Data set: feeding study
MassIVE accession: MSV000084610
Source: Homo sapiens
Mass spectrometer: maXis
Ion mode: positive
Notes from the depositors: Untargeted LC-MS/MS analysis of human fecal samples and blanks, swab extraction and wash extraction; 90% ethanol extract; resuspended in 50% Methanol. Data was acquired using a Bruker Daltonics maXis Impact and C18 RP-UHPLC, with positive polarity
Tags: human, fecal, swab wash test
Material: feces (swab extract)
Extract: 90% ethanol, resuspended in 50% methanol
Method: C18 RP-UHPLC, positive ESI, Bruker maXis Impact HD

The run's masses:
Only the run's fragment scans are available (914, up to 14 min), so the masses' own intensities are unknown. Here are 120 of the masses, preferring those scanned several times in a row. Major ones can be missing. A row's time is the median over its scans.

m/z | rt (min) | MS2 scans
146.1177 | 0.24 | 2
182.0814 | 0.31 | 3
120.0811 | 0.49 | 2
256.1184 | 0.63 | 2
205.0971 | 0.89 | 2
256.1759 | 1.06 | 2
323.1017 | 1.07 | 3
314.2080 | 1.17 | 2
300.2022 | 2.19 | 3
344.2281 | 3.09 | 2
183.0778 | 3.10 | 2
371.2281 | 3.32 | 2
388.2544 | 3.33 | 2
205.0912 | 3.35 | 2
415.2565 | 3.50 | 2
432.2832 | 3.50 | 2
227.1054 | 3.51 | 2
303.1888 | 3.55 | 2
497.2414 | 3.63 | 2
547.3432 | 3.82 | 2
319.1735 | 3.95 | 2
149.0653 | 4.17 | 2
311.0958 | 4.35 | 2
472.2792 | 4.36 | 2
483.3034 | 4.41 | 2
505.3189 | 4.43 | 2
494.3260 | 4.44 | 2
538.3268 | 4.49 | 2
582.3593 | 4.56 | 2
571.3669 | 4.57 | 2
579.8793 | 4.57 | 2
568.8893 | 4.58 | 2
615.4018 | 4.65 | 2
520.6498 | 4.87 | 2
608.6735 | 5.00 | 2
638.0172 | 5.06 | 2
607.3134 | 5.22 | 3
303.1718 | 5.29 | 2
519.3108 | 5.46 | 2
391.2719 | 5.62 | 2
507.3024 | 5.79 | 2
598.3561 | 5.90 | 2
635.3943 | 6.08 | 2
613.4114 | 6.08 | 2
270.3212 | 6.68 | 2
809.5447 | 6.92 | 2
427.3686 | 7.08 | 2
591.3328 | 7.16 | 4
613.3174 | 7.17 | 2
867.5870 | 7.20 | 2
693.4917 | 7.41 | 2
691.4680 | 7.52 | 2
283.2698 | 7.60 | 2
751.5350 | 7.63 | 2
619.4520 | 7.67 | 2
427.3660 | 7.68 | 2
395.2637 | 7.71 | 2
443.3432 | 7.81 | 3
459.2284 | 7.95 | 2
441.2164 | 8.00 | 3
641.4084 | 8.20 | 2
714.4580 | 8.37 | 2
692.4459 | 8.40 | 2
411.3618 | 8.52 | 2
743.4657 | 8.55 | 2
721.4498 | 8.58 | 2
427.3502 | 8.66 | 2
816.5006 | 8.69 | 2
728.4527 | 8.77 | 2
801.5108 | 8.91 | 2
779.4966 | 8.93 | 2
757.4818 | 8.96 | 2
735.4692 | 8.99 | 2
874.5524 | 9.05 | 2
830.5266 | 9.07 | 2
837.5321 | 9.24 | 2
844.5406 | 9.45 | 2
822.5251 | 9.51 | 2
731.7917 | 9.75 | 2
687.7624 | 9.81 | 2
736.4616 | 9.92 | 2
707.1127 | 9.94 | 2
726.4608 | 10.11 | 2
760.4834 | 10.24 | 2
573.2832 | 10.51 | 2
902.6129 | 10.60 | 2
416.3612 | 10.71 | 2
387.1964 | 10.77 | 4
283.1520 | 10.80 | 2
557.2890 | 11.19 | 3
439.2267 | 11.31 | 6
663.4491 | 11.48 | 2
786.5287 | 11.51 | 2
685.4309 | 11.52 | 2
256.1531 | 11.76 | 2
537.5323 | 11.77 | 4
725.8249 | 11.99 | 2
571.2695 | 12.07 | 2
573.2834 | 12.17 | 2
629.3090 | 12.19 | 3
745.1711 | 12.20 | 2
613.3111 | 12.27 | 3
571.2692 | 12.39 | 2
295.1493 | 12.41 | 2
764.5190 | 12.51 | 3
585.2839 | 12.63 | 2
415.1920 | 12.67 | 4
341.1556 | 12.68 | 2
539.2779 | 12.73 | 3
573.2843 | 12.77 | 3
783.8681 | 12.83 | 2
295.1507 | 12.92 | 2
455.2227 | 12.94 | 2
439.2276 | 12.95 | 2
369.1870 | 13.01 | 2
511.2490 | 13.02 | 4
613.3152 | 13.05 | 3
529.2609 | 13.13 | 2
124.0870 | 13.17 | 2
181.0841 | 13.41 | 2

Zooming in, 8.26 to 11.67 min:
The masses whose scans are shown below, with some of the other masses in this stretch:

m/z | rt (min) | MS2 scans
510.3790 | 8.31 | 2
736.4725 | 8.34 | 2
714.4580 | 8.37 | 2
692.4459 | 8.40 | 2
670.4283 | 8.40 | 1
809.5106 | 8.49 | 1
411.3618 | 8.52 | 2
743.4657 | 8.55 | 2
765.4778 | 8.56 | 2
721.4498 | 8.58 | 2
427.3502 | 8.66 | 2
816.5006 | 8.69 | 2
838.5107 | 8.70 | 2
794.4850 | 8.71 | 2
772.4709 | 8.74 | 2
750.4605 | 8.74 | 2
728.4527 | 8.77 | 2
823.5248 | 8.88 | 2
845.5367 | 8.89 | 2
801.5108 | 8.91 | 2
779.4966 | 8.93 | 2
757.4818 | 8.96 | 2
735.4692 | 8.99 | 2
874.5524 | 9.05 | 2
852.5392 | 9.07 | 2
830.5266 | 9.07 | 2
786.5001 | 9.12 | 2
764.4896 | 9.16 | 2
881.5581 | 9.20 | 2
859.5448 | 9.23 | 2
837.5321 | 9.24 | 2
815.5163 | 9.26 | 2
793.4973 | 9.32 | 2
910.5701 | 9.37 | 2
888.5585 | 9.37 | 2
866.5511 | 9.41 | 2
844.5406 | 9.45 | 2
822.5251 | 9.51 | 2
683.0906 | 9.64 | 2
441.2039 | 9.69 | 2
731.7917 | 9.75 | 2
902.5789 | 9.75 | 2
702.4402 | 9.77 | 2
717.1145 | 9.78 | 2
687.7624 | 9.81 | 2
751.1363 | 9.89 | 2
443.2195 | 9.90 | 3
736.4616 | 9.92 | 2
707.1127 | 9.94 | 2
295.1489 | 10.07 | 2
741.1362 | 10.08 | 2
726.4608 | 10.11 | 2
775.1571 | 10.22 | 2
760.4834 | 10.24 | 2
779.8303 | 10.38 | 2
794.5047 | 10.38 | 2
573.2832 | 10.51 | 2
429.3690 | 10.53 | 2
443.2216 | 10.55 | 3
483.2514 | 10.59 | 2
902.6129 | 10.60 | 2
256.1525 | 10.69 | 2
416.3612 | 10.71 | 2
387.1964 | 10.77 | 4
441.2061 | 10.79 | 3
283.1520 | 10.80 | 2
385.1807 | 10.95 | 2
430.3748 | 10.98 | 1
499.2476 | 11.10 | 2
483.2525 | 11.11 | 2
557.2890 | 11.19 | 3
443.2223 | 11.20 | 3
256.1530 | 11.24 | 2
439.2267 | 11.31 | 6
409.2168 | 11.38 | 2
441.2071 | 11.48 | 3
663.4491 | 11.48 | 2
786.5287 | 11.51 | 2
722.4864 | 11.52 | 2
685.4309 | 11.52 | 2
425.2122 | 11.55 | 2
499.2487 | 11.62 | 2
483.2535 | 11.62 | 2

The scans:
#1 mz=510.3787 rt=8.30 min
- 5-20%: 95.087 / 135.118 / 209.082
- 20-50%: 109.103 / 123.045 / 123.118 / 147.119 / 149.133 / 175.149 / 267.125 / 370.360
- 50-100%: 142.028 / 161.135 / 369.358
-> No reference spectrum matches. No formula scored well. Neutral losses: C2H8NO4P to 369.358. Low-mass fragments fit 149.133 C11H17+, 135.118 C10H15+, 123.118 C9H15+, 109.103 C8H13+, 95.087 C7H11+.

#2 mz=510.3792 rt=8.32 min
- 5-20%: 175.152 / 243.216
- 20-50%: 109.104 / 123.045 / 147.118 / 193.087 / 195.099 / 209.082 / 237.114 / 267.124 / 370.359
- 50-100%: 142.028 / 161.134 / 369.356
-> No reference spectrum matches. No formula scored well.

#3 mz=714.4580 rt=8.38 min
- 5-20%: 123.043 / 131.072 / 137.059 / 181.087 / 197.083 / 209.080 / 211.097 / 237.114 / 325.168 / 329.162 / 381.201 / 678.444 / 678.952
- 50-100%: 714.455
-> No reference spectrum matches. Tentative formulas, best first: C41H64NO9+ 0.09. Neutral losses: 2 H2O to 678.444.

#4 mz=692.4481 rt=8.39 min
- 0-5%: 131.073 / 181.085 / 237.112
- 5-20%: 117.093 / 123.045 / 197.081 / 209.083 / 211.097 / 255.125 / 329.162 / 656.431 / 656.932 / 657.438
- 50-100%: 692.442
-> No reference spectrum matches. No formula scored well. Neutral losses: 2 H2O to 656.431. Low-mass fragments fit 117.093 C6H13O2+.

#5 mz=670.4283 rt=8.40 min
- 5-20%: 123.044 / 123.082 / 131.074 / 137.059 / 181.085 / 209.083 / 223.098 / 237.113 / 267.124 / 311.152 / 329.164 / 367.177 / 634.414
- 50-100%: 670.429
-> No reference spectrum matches. Tentative formulas, best first: C32H65NO11P+ 0.25. Neutral losses: 2 H2O to 634.414.

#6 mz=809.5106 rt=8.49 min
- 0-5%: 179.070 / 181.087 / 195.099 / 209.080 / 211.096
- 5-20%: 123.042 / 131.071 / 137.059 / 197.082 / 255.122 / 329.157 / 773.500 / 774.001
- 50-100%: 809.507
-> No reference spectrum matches. No formula scored well.

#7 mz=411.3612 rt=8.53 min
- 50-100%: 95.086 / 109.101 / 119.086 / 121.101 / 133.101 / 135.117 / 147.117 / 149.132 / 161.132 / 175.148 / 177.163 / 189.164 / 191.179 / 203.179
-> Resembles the [M+H]+ spectrum of Soyaspongenol C (CC1(C)C=CC2(C)CCC3(C)C(=CCC4C5(C)CCC(O)C(C)(CO)C5CCC43C)C2C1, m/z 441.3727); the precursor differs by -CH2O. So [M+H]+ of C29H46O. Treat the relationship as a lead only.
Peaks: m/z 203.179 C15H23+ | m/z 191.179 C14H23+ | m/z 189.164 C14H21+ | m/z 177.163 C13H21+ | m/z 175.148 C13H19+ | m/z 161.132 C12H17+ | m/z 149.132 C11H17+ | m/z 147.117 C11H15+ | m/z 135.117 C10H15+ | m/z 133.101 C10H13+ | m/z 121.101 C9H13+ | m/z 119.086 C9H11+ | m/z 109.101 C8H13+ | m/z 95.086 C7H11+

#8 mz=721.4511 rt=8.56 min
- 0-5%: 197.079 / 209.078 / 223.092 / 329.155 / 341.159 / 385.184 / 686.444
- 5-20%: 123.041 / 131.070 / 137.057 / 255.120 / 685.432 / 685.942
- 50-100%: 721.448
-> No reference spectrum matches. No formula scored well. Neutral losses: 2 H2O to 685.432.

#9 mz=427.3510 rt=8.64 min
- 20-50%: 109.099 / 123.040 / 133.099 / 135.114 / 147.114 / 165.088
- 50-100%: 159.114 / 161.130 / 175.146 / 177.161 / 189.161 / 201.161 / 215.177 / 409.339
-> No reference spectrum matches. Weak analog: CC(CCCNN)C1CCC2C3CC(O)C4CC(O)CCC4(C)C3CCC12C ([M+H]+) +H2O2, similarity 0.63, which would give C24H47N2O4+. Tentative formulas, best first: C24H47N2O4+ 0.75. If right, neutral C24H46N2O4, [M+H]+. Assuming C24H47N2O4+: fragments: 215.177 C11H23N2O2+, 201.161 C10H21N2O2+, 189.161 C9H21N2O2+, 177.161 C8H21N2O2+, 175.146 C8H19N2O2+, 165.088 C5H13N2O4+, 161.130 C7H17N2O2+, 159.114 C7H15N2O2+, 147.114 C6H15N2O2+, 135.114 C5H15N2O2+, 133.099 C5H13N2O2+. Neutral losses: H2O to 409.339.

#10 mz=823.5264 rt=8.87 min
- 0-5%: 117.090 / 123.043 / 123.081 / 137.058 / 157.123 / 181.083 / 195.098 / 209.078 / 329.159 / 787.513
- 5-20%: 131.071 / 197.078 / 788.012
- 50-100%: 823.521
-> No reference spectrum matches. No formula scored well. Neutral losses: 2 H2O to 787.513.

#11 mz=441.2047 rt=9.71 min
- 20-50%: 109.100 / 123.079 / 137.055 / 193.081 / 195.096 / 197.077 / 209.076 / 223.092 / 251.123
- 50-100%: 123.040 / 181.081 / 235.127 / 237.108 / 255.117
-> Best ion formula, uncertain: C20H34NaO9+. This scan alone may not settle the call. Much of the strong signal is not assigned to this ion.

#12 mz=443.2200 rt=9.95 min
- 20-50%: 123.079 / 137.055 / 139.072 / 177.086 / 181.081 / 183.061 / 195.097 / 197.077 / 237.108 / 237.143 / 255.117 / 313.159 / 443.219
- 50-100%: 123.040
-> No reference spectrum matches. Tentative formulas, best first: C21H35N2O6S+ 0.09.

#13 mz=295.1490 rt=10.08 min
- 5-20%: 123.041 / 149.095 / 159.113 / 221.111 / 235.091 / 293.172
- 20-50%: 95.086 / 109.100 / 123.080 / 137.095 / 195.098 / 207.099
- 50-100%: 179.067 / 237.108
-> Best ion formula, uncertain: C14H24NaO5+. This scan alone may not settle the call. Confidence 0.62.
Peaks: m/z 207.099 C10H16NaO3+ loss of C4H8O2 | m/z 195.098 C9H16NaO3+ | m/z 179.067 C8H12NaO3+ | m/z 149.095 C8H14NaO+ | m/z 95.086 C7H11+

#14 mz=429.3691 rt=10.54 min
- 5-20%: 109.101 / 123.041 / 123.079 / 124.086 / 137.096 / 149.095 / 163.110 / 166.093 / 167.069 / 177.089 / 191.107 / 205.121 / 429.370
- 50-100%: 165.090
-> Best ion formula, uncertain: C29H49O2+. This scan alone may not settle the call. Confidence 0.81.
Peaks: m/z 429.370 C29H49O2+ (precursor) | m/z 205.121 C13H17O2+ | m/z 191.107 C12H15O2+ | m/z 165.090 C10H13O2+ | m/z 149.095 C10H13O+ | m/z 137.096 C9H13O+ | m/z 109.101 C8H13+
Possible structures (probability): Cc1c(C)c2c(c(C)c1O)CCC(C)(C=CCC(C)CCCC(C)CCCC(C)C)O2 as [M+H]+: 0.27 | Cc1c(C)c2c(c(C)c1O)CCC(C)(CCCC(C)CCCC(C)CCCC(C)(C)O)O2 as [M+H-H2O]+: 0.03 | Cc1c(C)c2c(c(C)c1O)CCC(C)(CCCC(C)CCCC(C)CCC1CC1C)O2 as [M+H]+: 0.03 | none of these: 0.67

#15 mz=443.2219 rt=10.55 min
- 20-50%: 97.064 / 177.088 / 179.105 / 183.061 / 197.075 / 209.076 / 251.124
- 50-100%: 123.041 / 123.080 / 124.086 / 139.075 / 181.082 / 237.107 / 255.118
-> Best ion formula, uncertain: C20H36NaO9+. This scan alone may not settle the call. Confidence 0.70.
Peaks: m/z 251.124 C12H20NaO4+ | m/z 183.061 C7H12NaO4+ | m/z 179.105 C9H16NaO2+ | m/z 177.088 C9H14NaO2+ | m/z 97.064 C6H9O+

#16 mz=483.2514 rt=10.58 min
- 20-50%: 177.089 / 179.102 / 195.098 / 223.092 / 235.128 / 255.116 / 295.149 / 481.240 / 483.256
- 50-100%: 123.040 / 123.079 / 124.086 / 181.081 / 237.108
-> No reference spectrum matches. No formula scored well.

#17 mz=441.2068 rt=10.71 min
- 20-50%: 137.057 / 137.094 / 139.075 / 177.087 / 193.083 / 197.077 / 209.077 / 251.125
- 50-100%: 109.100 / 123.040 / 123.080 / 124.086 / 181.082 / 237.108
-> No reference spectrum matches. No formula scored well.

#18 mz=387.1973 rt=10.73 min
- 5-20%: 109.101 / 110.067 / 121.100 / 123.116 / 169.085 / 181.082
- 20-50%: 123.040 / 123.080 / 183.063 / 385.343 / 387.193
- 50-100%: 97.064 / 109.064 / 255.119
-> Best ion formula, uncertain: C17H32NaO8+. This ion alone may not settle the call. Confidence 0.63.
Peaks: m/z 255.119 C11H20NaO5+ | m/z 183.063 C7H12NaO4+ | m/z 109.101 C8H13+ | m/z 97.064 C6H9O+

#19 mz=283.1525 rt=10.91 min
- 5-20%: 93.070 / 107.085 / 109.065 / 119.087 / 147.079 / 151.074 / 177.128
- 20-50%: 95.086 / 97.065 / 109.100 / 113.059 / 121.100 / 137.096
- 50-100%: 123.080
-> [M+H]+ of C15H22O5; best candidate, uncertain: artemisinin, CC1CCC2C(C)C(=O)OC3OC4(C)CCC1C32OO4. Confidence 0.69.
Peaks: m/z 177.128 C12H17O+ | m/z 151.074 C9H11O2+ | m/z 147.079 C10H11O+ | m/z 137.096 C9H13O+ | m/z 121.100 C9H13+ | m/z 119.087 C9H11+ | m/z 113.059 C6H9O2+ | m/z 109.100 C8H13+ | m/z 109.065 C7H9O+ | m/z 107.085 C8H11+ | m/z 97.065 C6H9O+ | m/z 95.086 C7H11+ | m/z 93.070 C7H9+
Possible structures for C15H22O5 [M+H]+ (probability): artemisinin, CC1CCC2C(C)C(=O)OC3OC4(C)CCC1C32OO4: 0.69 | CC1CCC2CC(=O)OC3(C)OC4(C)CCC1C23OO4: 0.05 | CC1CCC23OOC(C)(O2)C2OC3(C1)C(C)C(=O)C2C: 0.04 | CC1COC2OC3(C)CCC4C(C)C(=O)CC1C24OO3: 0.03 | none of these: 0.19

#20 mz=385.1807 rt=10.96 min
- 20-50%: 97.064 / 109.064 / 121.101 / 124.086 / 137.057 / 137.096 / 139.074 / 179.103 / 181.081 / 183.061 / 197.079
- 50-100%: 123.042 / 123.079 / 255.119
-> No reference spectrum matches. No formula scored well.

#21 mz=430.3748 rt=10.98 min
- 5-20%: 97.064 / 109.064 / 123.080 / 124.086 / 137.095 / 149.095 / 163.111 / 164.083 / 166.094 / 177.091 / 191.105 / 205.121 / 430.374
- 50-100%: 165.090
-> Best ion formula, uncertain: C29H49O2+. What was isolated is the M+1 isotope of that ion.

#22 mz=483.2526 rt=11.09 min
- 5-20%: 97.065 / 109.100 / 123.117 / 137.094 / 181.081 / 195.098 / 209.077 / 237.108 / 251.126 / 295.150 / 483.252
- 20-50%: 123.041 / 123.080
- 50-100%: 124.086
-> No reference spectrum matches. No formula scored well.

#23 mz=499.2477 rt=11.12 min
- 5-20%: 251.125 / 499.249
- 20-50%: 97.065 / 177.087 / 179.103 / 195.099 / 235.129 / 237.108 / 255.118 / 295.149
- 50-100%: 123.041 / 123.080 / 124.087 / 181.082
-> Best ion formula, uncertain: C23H40NaO10+. Confidence 0.56.
Peaks: m/z 499.249 C23H40NaO10+ (precursor) | m/z 255.118 C20H15+ | m/z 251.125 C12H20NaO4+ | m/z 235.129 C12H20NaO3+ | m/z 195.099 C9H16NaO3+ | m/z 181.082 C8H14NaO3+ | m/z 179.103 C9H16NaO2+ | m/z 97.065 C6H9O+

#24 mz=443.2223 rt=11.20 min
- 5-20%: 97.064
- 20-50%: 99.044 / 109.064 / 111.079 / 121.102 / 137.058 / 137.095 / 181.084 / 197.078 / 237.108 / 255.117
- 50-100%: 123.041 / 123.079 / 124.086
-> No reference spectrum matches. No formula scored well. Low-mass fragments fit 121.102 C9H13+.

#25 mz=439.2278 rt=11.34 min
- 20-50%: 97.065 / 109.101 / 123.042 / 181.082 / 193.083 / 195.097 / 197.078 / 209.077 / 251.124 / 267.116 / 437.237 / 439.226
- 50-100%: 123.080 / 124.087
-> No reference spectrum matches. No formula scored well.

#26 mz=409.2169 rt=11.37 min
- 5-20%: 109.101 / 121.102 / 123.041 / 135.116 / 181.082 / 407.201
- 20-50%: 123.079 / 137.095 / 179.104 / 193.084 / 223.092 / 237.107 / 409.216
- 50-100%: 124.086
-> Best ion formula, uncertain: C20H34NaO7+. The call may need more than this one scan. Confidence 0.58.
Peaks: m/z 193.084 C9H14NaO3+ | m/z 181.082 C8H14NaO3+ | m/z 179.104 C9H16NaO2+ | m/z 121.102 C9H13+ | m/z 109.101 C8H13+

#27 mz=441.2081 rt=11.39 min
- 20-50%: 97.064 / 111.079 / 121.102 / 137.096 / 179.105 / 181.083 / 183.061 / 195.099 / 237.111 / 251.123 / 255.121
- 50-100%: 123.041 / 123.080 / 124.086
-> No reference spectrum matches. No formula scored well.

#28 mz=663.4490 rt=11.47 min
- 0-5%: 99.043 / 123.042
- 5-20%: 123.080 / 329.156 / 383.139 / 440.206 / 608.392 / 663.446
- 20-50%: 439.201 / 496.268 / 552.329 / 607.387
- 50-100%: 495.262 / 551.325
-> Ion formula C42H64O4P+; adduct and structure open. Confidence 0.95. Class: Organic phosphoric acids and derivatives.
Peaks: m/z 607.387 C38H56O4P+ loss of C4H8 | m/z 551.325 C34H48O4P+ | m/z 495.262 C30H40O4P+ | m/z 439.201 C26H32O4P+ | m/z 383.139 C22H24O4P+

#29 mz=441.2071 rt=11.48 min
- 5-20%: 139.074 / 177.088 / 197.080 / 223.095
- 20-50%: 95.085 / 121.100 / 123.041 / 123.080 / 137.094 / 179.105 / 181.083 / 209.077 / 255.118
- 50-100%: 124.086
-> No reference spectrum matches. No formula scored well.

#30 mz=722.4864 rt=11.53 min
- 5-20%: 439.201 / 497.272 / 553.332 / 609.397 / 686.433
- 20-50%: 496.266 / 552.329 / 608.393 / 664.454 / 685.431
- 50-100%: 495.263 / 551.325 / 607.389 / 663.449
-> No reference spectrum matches. Tentative formulas, best first: C40H68NO10+ 0.20.

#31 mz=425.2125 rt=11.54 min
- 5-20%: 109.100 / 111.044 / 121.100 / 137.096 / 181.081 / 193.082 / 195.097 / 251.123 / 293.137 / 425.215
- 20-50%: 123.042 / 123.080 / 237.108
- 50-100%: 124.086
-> Best ion formula, uncertain: C20H34NaO8+. The call may need more than this one scan. Confidence 0.54.
Peaks: m/z 425.215 C20H34NaO8+ (precursor) | m/z 293.137 C14H22NaO5+ | m/z 137.096 C9H13O+ | m/z 111.044 C6H7O2+

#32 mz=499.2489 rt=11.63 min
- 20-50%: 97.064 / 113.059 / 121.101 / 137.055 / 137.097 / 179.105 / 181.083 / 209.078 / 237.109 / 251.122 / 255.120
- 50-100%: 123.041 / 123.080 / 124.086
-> Best ion formula, uncertain: C23H40NaO10+. Confidence 0.56.
Peaks: m/z 255.120 C11H20NaO5+ | m/z 181.083 C8H14NaO3+ | m/z 137.097 C9H13O+ | m/z 121.101 C9H13+ | m/z 113.059 C6H9O2+

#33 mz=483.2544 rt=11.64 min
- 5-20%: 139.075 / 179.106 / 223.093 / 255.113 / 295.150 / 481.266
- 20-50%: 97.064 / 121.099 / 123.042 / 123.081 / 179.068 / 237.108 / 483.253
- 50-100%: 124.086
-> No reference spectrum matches. Tentative formulas, best first: C23H40NaO9+ 0.09.

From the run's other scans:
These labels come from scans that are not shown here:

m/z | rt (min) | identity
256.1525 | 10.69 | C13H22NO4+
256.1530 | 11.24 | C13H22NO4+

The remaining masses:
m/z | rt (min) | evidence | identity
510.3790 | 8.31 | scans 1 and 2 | unknown
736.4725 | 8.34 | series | probably a PEG-type polymer or detergent, in a series 44.026 Da apart in neutral mass
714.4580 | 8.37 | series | probably a PEG-type polymer or detergent, in a series 44.026 Da apart in neutral mass
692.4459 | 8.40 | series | probably a PEG-type polymer or detergent, in a series 44.026 Da apart in neutral mass
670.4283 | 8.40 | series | probably a PEG-type polymer or detergent, in a series 44.026 Da apart in neutral mass
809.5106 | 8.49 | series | probably a PEG-type polymer or detergent, in a series 44.026 Da apart in neutral mass
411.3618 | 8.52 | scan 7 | probably C29H46O [M+H]+
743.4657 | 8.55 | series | probably a PEG-type polymer or detergent, in a series 44.026 Da apart in neutral mass
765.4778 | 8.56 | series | probably a PEG-type polymer or detergent, in a series 44.026 Da apart in neutral mass
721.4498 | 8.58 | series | probably a PEG-type polymer or detergent, in a series 44.026 Da apart in neutral mass
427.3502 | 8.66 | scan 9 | unknown
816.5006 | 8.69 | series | probably a PEG-type polymer or detergent, in a series 44.026 Da apart in neutral mass
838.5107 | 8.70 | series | probably a PEG-type polymer or detergent, in a series 44.026 Da apart in neutral mass
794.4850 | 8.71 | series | probably a PEG-type polymer or detergent, in a series 44.026 Da apart in neutral mass
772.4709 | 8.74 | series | probably a PEG-type polymer or detergent, in a series 44.026 Da apart in neutral mass
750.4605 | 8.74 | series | probably a PEG-type polymer or detergent, in a series 44.026 Da apart in neutral mass
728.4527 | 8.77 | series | probably a PEG-type polymer or detergent, in a series 44.026 Da apart in neutral mass
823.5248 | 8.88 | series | probably a PEG-type polymer or detergent, in a series 44.026 Da apart in neutral mass
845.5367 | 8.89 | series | probably a PEG-type polymer or detergent, in a series 44.026 Da apart in neutral mass
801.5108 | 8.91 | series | probably a PEG-type polymer or detergent, in a series 44.026 Da apart in neutral mass
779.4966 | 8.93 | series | probably a PEG-type polymer or detergent, in a series 44.026 Da apart in neutral mass
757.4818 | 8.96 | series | probably a PEG-type polymer or detergent, in a series 44.026 Da apart in neutral mass
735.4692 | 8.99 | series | probably a PEG-type polymer or detergent, in a series 44.026 Da apart in neutral mass
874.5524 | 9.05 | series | probably a PEG-type polymer or detergent, in a series 44.026 Da apart in neutral mass
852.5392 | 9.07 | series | probably a PEG-type polymer or detergent, in a series 44.026 Da apart in neutral mass
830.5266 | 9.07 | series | probably a PEG-type polymer or detergent, in a series 44.026 Da apart in neutral mass
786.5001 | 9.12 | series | probably a PEG-type polymer or detergent, in a series 44.026 Da apart in neutral mass
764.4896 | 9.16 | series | probably a PEG-type polymer or detergent, in a series 44.026 Da apart in neutral mass
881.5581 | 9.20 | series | probably a PEG-type polymer or detergent, in a series 44.026 Da apart in neutral mass
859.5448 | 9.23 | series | probably a PEG-type polymer or detergent, in a series 44.026 Da apart in neutral mass
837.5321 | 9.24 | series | probably a PEG-type polymer or detergent, in a series 44.026 Da apart in neutral mass
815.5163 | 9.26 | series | probably a PEG-type polymer or detergent, in a series 44.026 Da apart in neutral mass
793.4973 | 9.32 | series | probably a PEG-type polymer or detergent, in a series 44.026 Da apart in neutral mass
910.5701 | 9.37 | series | probably a PEG-type polymer or detergent, in a series 44.026 Da apart in neutral mass
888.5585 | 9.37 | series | probably a PEG-type polymer or detergent, in a series 44.026 Da apart in neutral mass
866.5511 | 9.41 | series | probably a PEG-type polymer or detergent, in a series 44.026 Da apart in neutral mass
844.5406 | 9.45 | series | probably a PEG-type polymer or detergent, in a series 44.026 Da apart in neutral mass
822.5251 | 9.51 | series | probably a PEG-type polymer or detergent, in a series 44.026 Da apart in neutral mass
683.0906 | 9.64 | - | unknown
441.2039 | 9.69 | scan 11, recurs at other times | tentatively C20H34NaO9+ (the spectrum may be mixed) (perhaps background, or a peak's tail)
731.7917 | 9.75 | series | probably a PEG-type polymer or detergent, in a series 44.026 Da apart in neutral mass
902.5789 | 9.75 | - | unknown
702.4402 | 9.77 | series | probably a PEG-type polymer or detergent, in a series 44.026 Da apart in neutral mass
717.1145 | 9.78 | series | probably a PEG-type polymer or detergent, in a series 44.026 Da apart in neutral mass
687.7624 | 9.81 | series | probably a PEG-type polymer or detergent, in a series 44.026 Da apart in neutral mass
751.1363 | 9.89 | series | probably a PEG-type polymer or detergent, in a series 44.026 Da apart in neutral mass
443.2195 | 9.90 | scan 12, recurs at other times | unknown (perhaps background, or a peak's tail)
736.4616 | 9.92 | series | probably a PEG-type polymer or detergent, in a series 44.026 Da apart in neutral mass
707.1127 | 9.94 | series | probably a PEG-type polymer or detergent, in a series 44.026 Da apart in neutral mass
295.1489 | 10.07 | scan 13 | tentatively C14H24NaO5+
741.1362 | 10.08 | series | probably a PEG-type polymer or detergent, in a series 44.026 Da apart in neutral mass
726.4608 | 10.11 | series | probably a PEG-type polymer or detergent, in a series 44.026 Da apart in neutral mass
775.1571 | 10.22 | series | probably a PEG-type polymer or detergent, in a series 44.026 Da apart in neutral mass
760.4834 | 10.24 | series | probably a PEG-type polymer or detergent, in a series 44.026 Da apart in neutral mass
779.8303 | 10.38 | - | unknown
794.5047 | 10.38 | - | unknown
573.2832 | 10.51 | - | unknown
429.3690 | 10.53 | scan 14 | tentatively C29H49O2+
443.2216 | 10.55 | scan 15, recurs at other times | tentatively C20H36NaO9+ (perhaps background, or a peak's tail)
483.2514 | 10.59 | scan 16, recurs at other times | unknown (perhaps background, or a peak's tail)
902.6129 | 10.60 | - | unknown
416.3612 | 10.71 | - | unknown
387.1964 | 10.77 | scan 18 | tentatively C17H32NaO8+
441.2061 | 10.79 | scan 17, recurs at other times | unknown (perhaps background, or a peak's tail)
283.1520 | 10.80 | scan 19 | tentatively artemisinin, C15H22O5 [M+H]+
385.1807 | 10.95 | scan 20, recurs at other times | unknown (perhaps background, or a peak's tail)
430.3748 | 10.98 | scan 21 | perhaps an isotope peak of C29H49O2+
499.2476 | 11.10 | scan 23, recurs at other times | tentatively C23H40NaO10+ (perhaps background, or a peak's tail)
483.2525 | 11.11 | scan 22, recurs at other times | unknown (perhaps background, or a peak's tail)
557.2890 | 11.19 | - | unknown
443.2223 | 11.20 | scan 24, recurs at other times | unknown (perhaps background, or a peak's tail)
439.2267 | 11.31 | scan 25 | unknown
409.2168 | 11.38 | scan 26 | tentatively C20H34NaO7+
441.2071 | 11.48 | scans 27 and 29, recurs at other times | unknown (perhaps background, or a peak's tail)
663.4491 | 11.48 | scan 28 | C42H64O4P+
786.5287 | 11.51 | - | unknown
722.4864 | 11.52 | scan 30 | unknown
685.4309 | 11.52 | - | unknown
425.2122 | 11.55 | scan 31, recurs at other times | tentatively C20H34NaO8+ (perhaps background, or a peak's tail)
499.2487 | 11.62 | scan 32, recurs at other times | tentatively C23H40NaO10+ (perhaps background, or a peak's tail)
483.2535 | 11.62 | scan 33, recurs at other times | unknown (perhaps background, or a peak's tail)